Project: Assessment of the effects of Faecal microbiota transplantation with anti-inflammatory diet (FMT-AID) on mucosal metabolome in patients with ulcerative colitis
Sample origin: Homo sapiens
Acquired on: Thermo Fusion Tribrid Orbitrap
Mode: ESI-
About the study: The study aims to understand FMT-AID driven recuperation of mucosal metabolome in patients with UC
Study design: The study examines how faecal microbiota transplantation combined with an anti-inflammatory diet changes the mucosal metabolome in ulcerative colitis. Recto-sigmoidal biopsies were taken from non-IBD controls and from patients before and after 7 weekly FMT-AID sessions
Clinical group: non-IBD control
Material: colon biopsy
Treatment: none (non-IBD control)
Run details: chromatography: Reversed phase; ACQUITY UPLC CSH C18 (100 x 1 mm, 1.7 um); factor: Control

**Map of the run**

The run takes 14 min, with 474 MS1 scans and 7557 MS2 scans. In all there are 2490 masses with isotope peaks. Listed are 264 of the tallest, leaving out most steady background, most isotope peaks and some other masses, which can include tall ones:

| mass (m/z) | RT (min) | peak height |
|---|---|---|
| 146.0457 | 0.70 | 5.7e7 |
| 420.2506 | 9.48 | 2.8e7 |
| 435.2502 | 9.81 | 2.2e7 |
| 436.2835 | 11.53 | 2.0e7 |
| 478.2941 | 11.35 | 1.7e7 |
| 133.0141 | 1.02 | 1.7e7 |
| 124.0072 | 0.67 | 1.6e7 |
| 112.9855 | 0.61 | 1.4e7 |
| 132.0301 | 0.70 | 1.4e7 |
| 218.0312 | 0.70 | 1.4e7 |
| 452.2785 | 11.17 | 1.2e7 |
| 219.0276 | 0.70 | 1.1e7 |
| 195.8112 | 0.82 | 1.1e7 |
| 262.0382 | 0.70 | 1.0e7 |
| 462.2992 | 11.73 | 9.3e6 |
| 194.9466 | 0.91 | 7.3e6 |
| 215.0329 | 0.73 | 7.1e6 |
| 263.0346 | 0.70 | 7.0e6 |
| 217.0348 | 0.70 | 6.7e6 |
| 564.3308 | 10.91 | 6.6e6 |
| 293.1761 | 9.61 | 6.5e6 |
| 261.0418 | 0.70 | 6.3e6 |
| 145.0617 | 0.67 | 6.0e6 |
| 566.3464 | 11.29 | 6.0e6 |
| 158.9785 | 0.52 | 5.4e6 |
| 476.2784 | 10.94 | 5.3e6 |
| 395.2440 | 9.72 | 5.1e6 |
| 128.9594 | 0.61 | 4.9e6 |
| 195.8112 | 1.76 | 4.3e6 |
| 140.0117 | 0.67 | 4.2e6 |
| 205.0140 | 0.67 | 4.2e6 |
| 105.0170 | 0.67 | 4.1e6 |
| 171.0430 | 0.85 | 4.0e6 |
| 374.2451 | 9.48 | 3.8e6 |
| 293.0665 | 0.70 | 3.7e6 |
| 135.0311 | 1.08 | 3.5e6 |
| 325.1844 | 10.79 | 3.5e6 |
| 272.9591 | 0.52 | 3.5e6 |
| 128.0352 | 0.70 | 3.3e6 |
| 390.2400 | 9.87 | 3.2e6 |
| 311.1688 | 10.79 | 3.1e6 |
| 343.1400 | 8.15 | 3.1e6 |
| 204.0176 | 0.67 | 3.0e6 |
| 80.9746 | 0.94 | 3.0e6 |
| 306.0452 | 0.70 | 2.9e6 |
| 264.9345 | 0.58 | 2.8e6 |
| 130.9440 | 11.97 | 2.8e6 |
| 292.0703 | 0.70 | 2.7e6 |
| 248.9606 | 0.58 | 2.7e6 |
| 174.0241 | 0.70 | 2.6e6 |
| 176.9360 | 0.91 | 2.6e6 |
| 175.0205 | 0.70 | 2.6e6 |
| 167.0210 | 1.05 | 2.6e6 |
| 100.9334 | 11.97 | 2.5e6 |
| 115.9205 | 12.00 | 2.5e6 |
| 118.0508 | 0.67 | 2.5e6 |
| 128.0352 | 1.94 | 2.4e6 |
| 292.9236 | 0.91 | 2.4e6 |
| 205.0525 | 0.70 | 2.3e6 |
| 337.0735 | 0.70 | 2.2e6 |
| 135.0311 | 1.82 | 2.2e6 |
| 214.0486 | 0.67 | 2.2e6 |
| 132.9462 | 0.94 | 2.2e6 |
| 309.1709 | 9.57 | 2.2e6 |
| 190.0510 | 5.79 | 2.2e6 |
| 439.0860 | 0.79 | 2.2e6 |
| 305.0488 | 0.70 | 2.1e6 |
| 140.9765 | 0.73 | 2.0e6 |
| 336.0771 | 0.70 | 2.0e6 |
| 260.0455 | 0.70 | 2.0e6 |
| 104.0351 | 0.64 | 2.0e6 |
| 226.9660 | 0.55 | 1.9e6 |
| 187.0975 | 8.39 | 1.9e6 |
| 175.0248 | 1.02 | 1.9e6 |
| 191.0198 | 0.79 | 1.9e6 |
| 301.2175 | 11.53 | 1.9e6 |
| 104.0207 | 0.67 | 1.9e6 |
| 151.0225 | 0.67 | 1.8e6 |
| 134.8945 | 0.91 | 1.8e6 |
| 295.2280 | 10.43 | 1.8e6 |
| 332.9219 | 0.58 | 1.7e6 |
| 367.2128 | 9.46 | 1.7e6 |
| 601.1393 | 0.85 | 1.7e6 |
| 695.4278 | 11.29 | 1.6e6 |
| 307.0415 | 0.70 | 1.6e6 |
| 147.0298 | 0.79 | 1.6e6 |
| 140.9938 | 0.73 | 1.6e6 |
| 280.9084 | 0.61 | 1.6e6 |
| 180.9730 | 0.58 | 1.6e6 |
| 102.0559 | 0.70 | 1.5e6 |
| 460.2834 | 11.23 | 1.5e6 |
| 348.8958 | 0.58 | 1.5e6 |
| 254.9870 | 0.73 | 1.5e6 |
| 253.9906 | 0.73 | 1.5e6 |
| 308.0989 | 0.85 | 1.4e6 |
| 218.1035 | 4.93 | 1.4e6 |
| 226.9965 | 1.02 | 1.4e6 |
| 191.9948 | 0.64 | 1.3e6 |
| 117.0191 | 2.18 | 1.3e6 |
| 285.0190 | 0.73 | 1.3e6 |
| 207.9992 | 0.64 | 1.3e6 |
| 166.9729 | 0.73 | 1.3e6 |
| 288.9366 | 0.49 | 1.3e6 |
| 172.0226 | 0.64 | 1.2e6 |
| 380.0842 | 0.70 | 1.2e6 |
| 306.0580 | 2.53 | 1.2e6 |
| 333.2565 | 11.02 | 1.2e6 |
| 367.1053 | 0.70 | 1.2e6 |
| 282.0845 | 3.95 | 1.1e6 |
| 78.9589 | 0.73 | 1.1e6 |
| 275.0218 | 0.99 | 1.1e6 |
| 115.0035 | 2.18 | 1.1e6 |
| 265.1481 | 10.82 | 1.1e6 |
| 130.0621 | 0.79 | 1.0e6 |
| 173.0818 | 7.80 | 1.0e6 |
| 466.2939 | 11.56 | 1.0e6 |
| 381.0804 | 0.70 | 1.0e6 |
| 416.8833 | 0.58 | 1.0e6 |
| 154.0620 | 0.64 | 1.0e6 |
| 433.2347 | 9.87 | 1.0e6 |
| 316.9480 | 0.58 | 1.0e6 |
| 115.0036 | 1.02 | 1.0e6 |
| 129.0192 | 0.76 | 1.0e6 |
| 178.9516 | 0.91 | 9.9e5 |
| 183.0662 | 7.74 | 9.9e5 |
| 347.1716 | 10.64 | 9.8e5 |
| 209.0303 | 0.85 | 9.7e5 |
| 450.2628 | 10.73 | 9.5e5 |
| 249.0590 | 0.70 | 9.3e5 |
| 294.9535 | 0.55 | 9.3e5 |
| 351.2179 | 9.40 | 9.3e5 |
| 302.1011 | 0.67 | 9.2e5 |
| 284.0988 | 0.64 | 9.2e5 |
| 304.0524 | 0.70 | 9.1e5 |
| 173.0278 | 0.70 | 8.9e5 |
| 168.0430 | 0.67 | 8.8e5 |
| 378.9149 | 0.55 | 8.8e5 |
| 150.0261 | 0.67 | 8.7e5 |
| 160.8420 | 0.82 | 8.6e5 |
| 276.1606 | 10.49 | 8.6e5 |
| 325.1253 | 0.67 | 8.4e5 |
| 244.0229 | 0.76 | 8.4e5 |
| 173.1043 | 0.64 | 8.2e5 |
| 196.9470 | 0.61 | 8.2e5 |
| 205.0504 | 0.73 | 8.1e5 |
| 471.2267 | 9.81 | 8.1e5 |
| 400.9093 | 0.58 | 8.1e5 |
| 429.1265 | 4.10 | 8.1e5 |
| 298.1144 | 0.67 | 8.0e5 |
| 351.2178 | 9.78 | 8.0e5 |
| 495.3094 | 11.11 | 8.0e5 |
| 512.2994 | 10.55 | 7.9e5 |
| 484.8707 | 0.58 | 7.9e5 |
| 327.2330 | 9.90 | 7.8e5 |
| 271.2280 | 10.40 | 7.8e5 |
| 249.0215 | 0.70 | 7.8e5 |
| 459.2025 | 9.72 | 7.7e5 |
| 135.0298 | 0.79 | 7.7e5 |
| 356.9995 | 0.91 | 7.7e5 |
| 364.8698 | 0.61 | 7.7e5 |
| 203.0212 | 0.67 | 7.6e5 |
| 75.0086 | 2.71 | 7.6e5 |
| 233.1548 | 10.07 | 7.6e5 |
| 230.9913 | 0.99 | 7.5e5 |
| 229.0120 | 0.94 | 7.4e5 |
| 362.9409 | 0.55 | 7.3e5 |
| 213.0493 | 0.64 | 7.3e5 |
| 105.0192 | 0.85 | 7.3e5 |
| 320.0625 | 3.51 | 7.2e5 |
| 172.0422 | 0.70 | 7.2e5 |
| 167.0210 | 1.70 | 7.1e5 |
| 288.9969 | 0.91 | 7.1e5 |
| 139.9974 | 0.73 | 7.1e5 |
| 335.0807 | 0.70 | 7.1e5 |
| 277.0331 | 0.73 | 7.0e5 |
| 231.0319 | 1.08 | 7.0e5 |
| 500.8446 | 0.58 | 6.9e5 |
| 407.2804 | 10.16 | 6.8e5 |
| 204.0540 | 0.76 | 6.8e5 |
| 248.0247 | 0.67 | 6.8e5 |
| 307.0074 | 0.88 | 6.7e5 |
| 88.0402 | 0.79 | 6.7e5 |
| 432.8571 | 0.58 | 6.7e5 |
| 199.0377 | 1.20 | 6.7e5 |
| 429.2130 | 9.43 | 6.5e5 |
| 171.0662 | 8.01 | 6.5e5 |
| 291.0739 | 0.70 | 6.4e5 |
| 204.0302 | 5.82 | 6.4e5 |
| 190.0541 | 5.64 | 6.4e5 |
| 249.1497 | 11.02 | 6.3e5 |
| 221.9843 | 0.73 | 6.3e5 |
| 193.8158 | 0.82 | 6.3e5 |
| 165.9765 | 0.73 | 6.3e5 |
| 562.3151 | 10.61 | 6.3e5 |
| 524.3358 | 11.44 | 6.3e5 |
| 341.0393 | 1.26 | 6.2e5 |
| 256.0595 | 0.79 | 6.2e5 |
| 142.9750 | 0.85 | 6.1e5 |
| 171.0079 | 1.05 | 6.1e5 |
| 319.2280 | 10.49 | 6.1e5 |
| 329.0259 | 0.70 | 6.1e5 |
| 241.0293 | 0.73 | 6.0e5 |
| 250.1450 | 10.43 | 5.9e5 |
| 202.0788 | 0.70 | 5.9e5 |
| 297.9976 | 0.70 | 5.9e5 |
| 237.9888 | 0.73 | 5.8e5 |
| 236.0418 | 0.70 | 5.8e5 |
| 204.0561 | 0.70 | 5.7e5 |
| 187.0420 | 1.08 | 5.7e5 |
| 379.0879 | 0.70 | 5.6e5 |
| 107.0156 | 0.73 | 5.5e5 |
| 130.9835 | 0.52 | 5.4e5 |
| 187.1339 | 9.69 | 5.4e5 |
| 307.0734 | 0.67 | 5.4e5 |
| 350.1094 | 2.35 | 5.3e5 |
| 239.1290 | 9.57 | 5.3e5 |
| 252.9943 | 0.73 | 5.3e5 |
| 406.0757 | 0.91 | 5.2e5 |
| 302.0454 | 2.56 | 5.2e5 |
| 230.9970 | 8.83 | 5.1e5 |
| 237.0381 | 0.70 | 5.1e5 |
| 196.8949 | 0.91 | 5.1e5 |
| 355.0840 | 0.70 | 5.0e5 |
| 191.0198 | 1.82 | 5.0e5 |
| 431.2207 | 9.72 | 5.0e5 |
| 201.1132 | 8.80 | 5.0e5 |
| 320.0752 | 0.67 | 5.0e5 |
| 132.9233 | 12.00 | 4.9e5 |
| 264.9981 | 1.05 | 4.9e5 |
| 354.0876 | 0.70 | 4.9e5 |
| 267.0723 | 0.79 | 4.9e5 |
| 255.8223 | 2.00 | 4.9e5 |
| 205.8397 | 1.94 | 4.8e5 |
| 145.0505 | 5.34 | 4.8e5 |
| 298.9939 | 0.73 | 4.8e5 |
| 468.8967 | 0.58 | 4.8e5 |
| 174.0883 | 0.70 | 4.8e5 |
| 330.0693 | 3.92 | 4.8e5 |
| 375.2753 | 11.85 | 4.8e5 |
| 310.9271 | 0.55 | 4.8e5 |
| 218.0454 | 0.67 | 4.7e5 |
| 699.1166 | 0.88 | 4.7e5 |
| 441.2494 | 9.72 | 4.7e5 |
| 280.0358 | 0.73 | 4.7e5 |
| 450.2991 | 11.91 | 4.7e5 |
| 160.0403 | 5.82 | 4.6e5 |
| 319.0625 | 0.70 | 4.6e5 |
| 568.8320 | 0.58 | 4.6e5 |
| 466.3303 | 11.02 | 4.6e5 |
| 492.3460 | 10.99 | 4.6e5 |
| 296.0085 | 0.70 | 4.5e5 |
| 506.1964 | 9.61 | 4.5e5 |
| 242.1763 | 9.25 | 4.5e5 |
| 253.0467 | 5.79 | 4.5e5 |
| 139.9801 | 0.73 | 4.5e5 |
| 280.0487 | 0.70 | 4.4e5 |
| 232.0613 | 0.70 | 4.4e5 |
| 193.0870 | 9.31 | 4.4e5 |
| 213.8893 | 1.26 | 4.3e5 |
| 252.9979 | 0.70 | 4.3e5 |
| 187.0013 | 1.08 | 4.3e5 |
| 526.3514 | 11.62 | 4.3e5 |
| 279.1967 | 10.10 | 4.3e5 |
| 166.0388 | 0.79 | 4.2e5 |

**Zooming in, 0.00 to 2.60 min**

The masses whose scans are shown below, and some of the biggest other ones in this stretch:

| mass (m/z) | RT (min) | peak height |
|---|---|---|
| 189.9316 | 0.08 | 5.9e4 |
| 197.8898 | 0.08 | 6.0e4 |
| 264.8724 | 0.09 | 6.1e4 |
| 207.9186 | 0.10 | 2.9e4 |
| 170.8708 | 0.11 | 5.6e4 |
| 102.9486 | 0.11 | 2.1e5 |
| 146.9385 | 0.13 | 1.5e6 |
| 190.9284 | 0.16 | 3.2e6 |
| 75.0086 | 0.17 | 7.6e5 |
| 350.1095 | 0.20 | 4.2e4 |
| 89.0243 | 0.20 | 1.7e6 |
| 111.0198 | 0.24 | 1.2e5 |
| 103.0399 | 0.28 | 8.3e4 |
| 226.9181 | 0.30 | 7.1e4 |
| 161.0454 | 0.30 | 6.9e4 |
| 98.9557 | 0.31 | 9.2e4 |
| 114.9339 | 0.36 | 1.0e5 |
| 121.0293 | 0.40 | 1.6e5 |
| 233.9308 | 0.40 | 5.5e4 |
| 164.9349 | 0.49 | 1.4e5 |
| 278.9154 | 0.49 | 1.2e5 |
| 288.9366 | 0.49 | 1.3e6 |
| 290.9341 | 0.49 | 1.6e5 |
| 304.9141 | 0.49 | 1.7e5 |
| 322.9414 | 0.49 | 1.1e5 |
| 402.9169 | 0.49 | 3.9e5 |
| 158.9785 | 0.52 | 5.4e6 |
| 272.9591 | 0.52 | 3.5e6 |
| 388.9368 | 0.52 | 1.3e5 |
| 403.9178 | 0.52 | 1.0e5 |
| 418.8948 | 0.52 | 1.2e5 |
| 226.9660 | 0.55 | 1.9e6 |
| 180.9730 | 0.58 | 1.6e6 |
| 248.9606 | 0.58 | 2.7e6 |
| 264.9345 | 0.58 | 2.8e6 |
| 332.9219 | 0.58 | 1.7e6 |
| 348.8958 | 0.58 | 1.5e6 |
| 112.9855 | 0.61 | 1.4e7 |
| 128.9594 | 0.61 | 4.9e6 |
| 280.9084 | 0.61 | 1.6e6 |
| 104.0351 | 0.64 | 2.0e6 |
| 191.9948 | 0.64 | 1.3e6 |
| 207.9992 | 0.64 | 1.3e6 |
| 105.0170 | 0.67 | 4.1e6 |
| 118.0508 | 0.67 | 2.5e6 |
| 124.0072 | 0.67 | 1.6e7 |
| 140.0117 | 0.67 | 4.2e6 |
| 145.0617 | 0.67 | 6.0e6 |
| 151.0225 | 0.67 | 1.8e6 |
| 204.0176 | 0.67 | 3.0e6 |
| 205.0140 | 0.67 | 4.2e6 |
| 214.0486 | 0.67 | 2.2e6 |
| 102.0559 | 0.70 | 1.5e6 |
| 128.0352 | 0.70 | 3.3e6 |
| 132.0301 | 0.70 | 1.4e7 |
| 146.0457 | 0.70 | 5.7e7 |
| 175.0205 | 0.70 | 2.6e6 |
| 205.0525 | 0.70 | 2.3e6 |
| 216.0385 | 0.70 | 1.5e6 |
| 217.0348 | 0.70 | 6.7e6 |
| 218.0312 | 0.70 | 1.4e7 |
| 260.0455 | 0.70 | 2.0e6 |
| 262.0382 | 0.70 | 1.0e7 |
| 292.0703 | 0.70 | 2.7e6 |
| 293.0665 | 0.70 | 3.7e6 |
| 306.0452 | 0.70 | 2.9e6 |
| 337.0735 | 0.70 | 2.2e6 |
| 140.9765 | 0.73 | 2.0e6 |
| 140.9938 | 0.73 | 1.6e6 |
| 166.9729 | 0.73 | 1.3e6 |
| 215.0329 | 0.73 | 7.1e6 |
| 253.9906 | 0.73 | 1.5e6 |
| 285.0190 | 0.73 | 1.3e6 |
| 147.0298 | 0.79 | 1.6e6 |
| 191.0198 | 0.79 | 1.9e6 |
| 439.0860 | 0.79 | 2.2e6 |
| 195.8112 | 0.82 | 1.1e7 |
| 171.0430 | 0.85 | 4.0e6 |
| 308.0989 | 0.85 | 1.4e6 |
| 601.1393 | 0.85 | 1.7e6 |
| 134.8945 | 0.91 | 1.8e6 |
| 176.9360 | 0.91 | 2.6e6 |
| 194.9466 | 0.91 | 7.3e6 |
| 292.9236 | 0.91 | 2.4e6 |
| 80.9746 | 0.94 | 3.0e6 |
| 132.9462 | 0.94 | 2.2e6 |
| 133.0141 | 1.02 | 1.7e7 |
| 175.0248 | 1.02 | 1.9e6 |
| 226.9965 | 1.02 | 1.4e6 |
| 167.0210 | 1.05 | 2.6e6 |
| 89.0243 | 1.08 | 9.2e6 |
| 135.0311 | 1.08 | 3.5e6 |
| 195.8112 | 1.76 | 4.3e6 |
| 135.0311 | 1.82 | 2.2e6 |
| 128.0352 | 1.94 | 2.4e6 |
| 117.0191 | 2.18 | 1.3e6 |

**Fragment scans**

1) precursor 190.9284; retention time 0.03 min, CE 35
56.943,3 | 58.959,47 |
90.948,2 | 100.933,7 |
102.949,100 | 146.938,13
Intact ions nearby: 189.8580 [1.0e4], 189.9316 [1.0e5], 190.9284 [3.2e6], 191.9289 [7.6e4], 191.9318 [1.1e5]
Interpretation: Likely inorganic or metal-containing ion.

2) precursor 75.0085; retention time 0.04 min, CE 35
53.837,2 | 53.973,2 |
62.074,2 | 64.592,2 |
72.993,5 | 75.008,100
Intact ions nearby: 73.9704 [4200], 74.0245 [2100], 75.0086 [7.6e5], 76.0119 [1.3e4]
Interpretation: Best ion formula, uncertain: C2H3O3-.

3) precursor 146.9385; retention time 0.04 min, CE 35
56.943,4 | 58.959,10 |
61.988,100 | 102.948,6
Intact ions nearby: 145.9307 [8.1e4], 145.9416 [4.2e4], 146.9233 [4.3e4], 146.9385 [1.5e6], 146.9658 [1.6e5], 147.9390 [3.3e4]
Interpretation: Probably not a sample metabolite as such: iron adduct ion, FeC2H3O4-. This scan alone may not settle the call.

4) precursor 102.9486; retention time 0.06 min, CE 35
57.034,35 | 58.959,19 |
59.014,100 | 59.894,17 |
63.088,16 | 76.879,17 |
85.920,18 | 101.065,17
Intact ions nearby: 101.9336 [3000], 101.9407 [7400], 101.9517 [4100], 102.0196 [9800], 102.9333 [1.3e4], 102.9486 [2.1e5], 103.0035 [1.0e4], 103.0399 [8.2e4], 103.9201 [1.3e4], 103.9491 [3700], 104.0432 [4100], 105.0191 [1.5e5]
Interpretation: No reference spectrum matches. No confident formula. Mass differences fit CO2 to 58.959.

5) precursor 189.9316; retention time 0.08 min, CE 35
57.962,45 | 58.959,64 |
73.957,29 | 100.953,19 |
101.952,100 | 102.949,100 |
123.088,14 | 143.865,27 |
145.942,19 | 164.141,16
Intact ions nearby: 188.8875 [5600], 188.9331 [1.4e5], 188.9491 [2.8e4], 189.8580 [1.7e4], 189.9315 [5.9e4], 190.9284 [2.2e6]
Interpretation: Likely inorganic or metal-containing ion.

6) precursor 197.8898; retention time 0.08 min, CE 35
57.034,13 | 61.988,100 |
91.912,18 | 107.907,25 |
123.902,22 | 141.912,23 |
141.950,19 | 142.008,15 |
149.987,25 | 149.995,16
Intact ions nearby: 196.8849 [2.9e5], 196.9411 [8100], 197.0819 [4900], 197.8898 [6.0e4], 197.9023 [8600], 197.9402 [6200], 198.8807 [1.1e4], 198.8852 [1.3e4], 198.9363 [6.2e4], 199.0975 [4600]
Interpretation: Likely inorganic or metal-containing ion.

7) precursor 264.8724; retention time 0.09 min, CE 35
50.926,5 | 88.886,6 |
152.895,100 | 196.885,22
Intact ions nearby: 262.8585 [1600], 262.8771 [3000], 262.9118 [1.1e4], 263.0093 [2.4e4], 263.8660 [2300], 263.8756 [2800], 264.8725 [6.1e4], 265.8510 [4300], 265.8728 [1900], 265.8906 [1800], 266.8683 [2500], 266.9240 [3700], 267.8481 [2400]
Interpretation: Likely inorganic or metal-containing ion.

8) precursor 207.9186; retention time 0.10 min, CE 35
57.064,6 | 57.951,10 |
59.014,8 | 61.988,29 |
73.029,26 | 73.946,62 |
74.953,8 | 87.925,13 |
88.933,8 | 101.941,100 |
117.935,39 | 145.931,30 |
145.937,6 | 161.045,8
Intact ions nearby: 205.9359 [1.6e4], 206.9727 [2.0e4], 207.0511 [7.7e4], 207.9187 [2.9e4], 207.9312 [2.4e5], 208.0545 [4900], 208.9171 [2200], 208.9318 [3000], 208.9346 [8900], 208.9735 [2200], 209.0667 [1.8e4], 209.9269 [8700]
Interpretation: Likely inorganic or metal-containing ion. The spectrum may be mixed.

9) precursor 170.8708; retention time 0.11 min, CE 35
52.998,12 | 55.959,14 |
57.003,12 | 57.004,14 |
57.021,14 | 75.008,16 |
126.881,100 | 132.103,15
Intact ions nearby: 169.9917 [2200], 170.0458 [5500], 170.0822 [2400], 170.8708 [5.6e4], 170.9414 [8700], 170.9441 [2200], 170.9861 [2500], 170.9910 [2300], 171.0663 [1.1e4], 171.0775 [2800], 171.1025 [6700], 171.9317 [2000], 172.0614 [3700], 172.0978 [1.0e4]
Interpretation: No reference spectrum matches. No confident formula. Mass differences fit CO2 to 126.881.

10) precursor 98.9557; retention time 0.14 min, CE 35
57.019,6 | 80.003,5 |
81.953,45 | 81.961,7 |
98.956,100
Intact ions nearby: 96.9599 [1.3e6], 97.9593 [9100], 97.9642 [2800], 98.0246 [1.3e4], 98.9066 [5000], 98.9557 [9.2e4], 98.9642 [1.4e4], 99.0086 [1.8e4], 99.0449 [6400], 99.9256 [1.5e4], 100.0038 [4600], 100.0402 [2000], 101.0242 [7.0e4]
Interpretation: Likely inorganic or metal-containing ion.

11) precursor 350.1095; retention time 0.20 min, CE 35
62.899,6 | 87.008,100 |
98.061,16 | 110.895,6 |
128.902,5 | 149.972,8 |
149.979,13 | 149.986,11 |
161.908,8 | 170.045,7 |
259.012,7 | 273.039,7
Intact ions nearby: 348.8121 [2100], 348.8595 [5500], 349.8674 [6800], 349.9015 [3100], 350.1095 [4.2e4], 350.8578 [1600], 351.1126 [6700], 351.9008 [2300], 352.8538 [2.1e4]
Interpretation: C13H20NO10-; most likely C13H21NO10 as [M-H]-. No structure assigned. Likely class: Organooxygen compounds. This scan alone may not settle the call.
Possible structures for C13H21NO10 [M-H]- (probability): N-Acetyl-9-O-acetylneuraminic acid, CC(=O)NC1C(O)CC(O)(C(=O)O)OC1C(O)C(O)COC(C)=O, p=0.44; 7-O-Acetyl-N-acetylneuraminic acid, CC(=O)NC1C(O)CC(O)(C(=O)O)OC1C(OC(C)=O)C(O)CO, p=0.10; CC(=O)NC1C(OC(C)=O)CC(O)(C(=O)O)OC1C(O)C(O)CO, p=0.05; CC(=O)NC1C(O)CC(O)(C(=O)O)OC1C(O)C(CO)OC(C)=O, p=0.04; other, p=0.37
Fragment ions: 87.008 C3H3O3-; 98.061 C5H8NO-; 170.045 C7H8NO4-

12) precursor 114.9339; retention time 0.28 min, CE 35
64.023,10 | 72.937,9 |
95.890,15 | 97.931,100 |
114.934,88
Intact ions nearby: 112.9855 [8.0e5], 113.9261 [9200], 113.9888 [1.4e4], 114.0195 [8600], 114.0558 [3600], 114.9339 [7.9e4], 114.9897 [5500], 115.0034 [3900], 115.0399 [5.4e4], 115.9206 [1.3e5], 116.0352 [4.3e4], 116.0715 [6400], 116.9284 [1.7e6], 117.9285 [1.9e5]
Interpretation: Likely inorganic or metal-containing ion.

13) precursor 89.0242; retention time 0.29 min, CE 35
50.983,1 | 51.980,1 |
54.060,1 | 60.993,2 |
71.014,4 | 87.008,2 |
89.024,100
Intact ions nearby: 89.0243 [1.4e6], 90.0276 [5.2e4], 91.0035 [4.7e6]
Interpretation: C3H5O3-; most likely C3H6O3 as [M-H]-. No structure assigned. This scan alone may not settle the call.
Possible structures for C3H6O3 [M-H]- (probability): Dihydroxyacetone, O=C(CO)CO, p=0.32; Lactic acid, CC(O)C(=O)O, p=0.05; Glyceraldehyde, O=CC(O)CO, p=0.04; other, p=0.59
Fragment ions: 60.993 CHO3-; 71.014 C3H3O2-; 89.024 precursor

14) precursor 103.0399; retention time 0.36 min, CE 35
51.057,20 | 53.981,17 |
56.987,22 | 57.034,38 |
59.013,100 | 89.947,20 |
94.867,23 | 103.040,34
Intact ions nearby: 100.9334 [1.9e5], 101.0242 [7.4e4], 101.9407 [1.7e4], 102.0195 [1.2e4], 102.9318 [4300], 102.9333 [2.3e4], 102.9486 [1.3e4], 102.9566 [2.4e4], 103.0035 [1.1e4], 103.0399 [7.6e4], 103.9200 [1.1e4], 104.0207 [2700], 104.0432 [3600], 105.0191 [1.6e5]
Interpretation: The ion is C4H7O3-. This scan alone may not settle the call.
Fragment ions: 57.034 C3H5O-; 59.013 C2H3O2-; 103.040 precursor

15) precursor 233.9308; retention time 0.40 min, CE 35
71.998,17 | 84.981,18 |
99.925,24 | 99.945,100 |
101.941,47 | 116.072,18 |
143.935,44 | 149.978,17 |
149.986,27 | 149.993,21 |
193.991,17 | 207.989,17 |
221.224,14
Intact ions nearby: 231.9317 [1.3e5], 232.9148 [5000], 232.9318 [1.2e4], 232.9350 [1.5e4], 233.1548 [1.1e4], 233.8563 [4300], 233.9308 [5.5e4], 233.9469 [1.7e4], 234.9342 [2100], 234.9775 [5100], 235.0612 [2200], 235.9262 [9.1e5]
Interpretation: Likely inorganic or metal-containing ion.

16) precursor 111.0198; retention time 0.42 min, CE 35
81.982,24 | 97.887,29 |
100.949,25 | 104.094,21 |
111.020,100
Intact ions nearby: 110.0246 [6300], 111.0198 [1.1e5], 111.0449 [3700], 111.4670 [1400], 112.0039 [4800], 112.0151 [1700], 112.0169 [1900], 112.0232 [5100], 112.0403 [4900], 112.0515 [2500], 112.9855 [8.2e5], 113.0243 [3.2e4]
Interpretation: Likely inorganic or metal-containing ion.

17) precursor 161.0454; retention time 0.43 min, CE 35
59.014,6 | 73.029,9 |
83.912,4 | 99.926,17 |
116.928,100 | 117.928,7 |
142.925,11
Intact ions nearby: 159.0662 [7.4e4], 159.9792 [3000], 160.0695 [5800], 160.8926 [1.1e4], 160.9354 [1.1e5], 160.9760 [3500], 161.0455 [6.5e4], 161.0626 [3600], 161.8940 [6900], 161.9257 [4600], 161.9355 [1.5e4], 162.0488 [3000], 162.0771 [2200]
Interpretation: Likely inorganic or metal-containing ion. The spectrum may be mixed.

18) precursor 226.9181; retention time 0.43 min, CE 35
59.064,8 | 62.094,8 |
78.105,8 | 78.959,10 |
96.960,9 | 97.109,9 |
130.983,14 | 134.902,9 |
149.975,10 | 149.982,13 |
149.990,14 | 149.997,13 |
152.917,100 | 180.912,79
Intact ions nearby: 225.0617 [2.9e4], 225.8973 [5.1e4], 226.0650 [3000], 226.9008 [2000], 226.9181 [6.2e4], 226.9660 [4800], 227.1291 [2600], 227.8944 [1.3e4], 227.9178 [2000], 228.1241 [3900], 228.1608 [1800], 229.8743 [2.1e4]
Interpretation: Likely inorganic or metal-containing ion.

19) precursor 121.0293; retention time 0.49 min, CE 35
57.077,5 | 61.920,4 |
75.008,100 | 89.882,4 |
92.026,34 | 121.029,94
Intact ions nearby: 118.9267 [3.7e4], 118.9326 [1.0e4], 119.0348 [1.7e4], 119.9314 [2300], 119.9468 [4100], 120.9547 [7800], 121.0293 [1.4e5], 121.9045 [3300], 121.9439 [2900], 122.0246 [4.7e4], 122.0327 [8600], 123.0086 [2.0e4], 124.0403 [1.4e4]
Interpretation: The ion is C7H5O2-. This scan alone may not settle the call.

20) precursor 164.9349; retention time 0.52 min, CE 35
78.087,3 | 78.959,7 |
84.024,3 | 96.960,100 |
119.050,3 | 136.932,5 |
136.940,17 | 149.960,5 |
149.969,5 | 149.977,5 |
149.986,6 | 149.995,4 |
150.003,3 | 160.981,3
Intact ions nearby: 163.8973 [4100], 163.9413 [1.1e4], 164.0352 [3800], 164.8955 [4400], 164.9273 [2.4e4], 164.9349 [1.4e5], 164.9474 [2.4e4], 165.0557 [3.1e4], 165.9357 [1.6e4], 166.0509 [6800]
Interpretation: Likely inorganic or metal-containing ion.

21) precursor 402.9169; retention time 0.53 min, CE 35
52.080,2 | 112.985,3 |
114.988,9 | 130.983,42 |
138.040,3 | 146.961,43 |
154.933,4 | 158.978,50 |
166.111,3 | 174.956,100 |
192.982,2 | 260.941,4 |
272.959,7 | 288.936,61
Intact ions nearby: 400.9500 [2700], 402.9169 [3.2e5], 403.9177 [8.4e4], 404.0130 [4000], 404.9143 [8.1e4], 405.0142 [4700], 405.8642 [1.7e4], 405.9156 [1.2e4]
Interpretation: Likely inorganic or metal-containing ion.

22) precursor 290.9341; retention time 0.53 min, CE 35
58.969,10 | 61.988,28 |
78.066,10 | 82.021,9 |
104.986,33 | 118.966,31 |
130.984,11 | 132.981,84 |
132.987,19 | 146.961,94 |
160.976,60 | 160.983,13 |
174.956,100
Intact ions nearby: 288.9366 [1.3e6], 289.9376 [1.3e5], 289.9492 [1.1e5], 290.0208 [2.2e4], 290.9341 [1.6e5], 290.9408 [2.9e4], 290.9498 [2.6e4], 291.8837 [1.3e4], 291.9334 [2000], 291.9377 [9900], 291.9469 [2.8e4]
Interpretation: Likely inorganic or metal-containing ion.

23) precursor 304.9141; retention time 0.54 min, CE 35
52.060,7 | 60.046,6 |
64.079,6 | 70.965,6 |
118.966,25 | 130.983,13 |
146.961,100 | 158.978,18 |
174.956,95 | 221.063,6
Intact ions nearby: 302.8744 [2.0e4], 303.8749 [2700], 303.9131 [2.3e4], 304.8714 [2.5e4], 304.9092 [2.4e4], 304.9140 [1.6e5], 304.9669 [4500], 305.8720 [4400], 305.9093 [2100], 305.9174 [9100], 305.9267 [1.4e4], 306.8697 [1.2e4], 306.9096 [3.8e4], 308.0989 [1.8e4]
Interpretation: Likely inorganic or metal-containing ion.

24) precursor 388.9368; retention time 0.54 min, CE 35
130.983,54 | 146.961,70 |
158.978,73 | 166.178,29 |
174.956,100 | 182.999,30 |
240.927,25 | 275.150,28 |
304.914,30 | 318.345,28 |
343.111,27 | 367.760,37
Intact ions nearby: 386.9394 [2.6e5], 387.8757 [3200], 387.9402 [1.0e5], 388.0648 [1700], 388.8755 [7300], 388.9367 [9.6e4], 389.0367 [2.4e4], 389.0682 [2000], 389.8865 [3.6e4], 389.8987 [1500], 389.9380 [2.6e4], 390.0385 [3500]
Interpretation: Likely inorganic or metal-containing ion.

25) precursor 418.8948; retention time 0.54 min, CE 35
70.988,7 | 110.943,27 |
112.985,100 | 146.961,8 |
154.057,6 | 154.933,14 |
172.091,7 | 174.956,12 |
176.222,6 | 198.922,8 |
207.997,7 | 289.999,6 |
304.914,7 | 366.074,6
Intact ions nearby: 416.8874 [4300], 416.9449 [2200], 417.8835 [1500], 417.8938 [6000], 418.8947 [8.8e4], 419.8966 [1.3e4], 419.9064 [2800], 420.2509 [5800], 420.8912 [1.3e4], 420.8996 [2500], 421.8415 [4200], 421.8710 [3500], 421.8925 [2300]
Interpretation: Likely inorganic or metal-containing ion.

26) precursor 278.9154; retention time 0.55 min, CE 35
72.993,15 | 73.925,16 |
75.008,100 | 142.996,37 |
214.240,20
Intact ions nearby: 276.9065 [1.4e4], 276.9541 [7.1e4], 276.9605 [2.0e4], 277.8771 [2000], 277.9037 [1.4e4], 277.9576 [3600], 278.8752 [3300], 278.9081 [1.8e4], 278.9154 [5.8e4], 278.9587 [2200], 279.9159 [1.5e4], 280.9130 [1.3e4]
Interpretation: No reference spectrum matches. No confident formula.

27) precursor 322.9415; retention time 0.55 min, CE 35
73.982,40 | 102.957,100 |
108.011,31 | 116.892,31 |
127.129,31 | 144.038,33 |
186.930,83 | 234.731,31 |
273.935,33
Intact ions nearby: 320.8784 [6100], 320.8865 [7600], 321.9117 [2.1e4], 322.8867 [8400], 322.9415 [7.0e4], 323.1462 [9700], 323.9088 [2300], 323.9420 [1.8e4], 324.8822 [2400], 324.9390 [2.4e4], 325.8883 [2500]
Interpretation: Likely inorganic or metal-containing ion.

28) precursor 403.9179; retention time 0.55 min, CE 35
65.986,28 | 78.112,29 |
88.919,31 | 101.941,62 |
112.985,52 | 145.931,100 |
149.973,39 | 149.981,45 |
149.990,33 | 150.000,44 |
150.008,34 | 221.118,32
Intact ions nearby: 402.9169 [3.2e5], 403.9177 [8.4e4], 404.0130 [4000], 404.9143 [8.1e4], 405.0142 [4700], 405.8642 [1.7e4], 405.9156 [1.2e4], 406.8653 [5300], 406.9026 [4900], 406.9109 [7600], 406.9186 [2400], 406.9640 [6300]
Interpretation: Likely inorganic or metal-containing ion.

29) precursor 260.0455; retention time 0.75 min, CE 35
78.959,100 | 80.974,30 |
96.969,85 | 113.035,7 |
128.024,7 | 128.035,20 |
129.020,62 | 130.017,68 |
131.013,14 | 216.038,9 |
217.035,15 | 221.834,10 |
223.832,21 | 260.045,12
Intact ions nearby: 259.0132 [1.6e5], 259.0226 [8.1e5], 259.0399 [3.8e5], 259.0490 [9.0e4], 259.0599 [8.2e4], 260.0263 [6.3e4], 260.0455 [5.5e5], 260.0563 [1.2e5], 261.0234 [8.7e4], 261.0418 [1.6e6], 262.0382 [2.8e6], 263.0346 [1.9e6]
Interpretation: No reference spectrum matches. No confident formula.

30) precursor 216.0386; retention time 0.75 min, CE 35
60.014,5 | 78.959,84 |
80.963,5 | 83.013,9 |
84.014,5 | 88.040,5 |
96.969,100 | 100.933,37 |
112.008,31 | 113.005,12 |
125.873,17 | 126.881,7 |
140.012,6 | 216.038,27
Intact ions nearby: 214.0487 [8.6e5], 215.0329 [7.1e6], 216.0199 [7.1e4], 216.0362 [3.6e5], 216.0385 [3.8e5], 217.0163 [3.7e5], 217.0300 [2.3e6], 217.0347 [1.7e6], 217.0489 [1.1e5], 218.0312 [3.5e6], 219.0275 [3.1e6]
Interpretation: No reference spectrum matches. No confident formula. The spectrum may be mixed.

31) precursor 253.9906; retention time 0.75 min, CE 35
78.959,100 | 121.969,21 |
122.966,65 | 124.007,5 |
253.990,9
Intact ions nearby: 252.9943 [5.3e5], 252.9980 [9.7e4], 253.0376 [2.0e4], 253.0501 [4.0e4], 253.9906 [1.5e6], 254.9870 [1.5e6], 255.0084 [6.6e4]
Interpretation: Likely inorganic or metal-containing ion.

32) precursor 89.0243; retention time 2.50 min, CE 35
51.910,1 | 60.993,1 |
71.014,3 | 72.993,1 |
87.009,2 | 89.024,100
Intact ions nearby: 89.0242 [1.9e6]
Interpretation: C3H5O3-; most likely C3H6O3 as [M-H]-. No structure assigned.
Possible structures for C3H6O3 [M-H]- (probability): Dihydroxyacetone, O=C(CO)CO, p=0.36; Lactic acid, CC(O)C(=O)O, p=0.09; other, p=0.55
Fragment ions: 60.993 CHO3-; 71.014 C3H3O2-; 72.993 C2HO3-; 89.024 precursor

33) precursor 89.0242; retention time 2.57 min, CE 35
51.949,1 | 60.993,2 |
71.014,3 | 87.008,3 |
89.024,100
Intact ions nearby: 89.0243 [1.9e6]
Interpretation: C3H5O3-; most likely C3H6O3 as [M-H]-. No structure assigned. This scan alone may not settle the call.
Possible structures for C3H6O3 [M-H]- (probability): Dihydroxyacetone, O=C(CO)CO, p=0.29; Glyceraldehyde, O=CC(O)CO, p=0.04; other, p=0.67
Fragment ions: 60.993 CHO3-; 71.014 C3H3O2-; 89.024 precursor

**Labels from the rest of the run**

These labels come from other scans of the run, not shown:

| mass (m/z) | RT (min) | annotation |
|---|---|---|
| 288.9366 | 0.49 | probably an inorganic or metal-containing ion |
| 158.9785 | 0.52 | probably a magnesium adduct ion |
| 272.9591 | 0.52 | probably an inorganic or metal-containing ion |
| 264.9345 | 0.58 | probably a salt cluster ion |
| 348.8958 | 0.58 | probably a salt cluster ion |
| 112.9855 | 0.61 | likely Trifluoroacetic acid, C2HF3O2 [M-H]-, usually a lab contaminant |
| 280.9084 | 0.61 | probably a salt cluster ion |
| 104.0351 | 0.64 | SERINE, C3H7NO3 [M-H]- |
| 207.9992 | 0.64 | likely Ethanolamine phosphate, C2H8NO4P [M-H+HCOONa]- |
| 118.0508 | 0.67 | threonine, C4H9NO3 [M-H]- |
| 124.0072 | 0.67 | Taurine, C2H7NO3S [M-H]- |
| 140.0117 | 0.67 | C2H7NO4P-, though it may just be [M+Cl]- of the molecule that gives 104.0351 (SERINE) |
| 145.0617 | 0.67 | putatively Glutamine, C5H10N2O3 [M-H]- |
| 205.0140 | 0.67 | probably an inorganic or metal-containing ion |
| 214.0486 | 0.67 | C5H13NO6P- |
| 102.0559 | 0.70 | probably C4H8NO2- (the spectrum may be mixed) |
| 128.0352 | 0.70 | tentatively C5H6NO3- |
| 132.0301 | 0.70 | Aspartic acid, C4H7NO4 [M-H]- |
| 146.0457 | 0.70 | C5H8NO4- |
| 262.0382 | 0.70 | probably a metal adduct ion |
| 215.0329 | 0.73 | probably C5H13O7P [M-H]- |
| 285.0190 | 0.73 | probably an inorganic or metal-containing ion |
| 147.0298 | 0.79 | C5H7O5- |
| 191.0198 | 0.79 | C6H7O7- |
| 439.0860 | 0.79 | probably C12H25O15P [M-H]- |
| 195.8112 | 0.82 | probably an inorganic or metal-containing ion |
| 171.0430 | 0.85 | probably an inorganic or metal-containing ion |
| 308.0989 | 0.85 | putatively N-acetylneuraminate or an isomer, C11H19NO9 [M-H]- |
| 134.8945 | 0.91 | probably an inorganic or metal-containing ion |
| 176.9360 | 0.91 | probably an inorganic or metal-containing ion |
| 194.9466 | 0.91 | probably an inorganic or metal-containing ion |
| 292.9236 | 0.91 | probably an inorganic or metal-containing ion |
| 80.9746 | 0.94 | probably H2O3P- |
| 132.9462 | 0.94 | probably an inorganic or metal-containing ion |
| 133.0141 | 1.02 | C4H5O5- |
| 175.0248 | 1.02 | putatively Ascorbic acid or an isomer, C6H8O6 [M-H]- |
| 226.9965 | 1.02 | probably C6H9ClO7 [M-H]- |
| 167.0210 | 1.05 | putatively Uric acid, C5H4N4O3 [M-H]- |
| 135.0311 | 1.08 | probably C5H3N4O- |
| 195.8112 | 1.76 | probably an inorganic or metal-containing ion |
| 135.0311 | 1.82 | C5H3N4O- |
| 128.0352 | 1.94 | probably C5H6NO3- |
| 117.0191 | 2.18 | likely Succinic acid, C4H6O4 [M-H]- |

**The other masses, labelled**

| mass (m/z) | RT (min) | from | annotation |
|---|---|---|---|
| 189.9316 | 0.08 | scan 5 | probably an inorganic or metal-containing ion |
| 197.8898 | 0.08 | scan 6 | probably an inorganic or metal-containing ion |
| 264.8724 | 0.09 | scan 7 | probably an inorganic or metal-containing ion |
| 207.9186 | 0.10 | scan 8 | probably an inorganic or metal-containing ion |
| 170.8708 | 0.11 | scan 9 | unknown |
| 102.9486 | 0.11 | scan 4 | unknown |
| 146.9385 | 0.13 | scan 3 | probably an iron adduct ion |
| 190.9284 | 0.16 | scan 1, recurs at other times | probably an inorganic or metal-containing ion (perhaps background, or a peak's tail) |
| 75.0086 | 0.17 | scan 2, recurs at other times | tentatively C2H3O3- (perhaps background, or a peak's tail) |
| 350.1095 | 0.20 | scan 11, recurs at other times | probably C13H21NO10 [M-H]- (perhaps background, or a peak's tail) |
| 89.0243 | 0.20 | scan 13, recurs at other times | probably C3H6O3 [M-H]- (perhaps background, or a peak's tail) |
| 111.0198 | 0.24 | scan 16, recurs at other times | probably an inorganic or metal-containing ion (perhaps background, or a peak's tail) |
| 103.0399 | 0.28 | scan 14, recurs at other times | probably C4H7O3- (perhaps background, or a peak's tail) |
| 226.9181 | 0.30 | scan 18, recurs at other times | probably an inorganic or metal-containing ion (perhaps background, or a peak's tail) |
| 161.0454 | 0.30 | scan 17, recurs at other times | probably an inorganic or metal-containing ion (perhaps background, or a peak's tail) |
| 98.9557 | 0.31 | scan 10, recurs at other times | probably an inorganic or metal-containing ion (perhaps background, or a peak's tail) |
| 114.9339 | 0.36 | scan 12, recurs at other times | probably an inorganic or metal-containing ion (perhaps background, or a peak's tail) |
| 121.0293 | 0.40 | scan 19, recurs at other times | probably C7H5O2- (perhaps background, or a peak's tail) |
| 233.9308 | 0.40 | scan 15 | probably an inorganic or metal-containing ion |
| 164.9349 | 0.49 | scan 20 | probably an inorganic or metal-containing ion |
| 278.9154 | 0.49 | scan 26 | unknown |
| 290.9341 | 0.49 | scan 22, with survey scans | probably an isotope peak of 288.9366 |
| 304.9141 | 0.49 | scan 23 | probably an inorganic or metal-containing ion |
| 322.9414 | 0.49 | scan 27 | probably an inorganic or metal-containing ion |
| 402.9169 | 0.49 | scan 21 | probably an inorganic or metal-containing ion |
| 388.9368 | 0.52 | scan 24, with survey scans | probably an isotope peak of 386.9394 |
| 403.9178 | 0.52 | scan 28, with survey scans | probably an isotope peak of 402.9169 |
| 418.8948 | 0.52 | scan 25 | probably an inorganic or metal-containing ion |
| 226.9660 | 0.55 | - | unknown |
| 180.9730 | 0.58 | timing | probably [M-H+HCOONa]- of the molecule that gives 112.9855 (likely Trifluoroacetic acid), usually a lab contaminant |
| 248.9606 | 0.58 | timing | probably [2M+Na-2H]- of the molecule that gives 112.9855 (likely Trifluoroacetic acid), usually a lab contaminant |
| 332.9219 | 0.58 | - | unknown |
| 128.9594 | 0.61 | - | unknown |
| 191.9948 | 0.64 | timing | probably [M-H+HCOONa]- of the molecule that gives 124.0072 (Taurine) |
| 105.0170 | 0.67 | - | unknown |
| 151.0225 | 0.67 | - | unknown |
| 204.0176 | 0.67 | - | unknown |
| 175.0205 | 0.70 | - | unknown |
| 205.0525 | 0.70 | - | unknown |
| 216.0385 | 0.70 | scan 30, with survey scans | probably an isotope peak of 215.0329 |
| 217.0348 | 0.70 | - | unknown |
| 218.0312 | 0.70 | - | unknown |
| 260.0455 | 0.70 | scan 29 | unknown |
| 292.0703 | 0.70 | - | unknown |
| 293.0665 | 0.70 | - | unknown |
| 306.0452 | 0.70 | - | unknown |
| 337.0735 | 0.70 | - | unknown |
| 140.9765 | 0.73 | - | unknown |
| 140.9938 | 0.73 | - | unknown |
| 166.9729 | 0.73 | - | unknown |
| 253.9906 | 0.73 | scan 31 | probably an inorganic or metal-containing ion |
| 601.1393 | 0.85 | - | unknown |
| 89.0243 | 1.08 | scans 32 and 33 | probably C3H6O3 [M-H]- |

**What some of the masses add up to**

- At 0.61 min, 3 masses probably come from one molecule, likely Trifluoroacetic acid (C2HF3O2), usually a lab contaminant: 112.9855 [M-H]-, 180.9730 [M-H+HCOONa]- and 248.9606 [2M+Na-2H]-.
- At 0.67 min, 2 masses probably come from one molecule, Taurine (C2H7NO3S): 124.0072 [M-H]- and 191.9948 [M-H+HCOONa]-.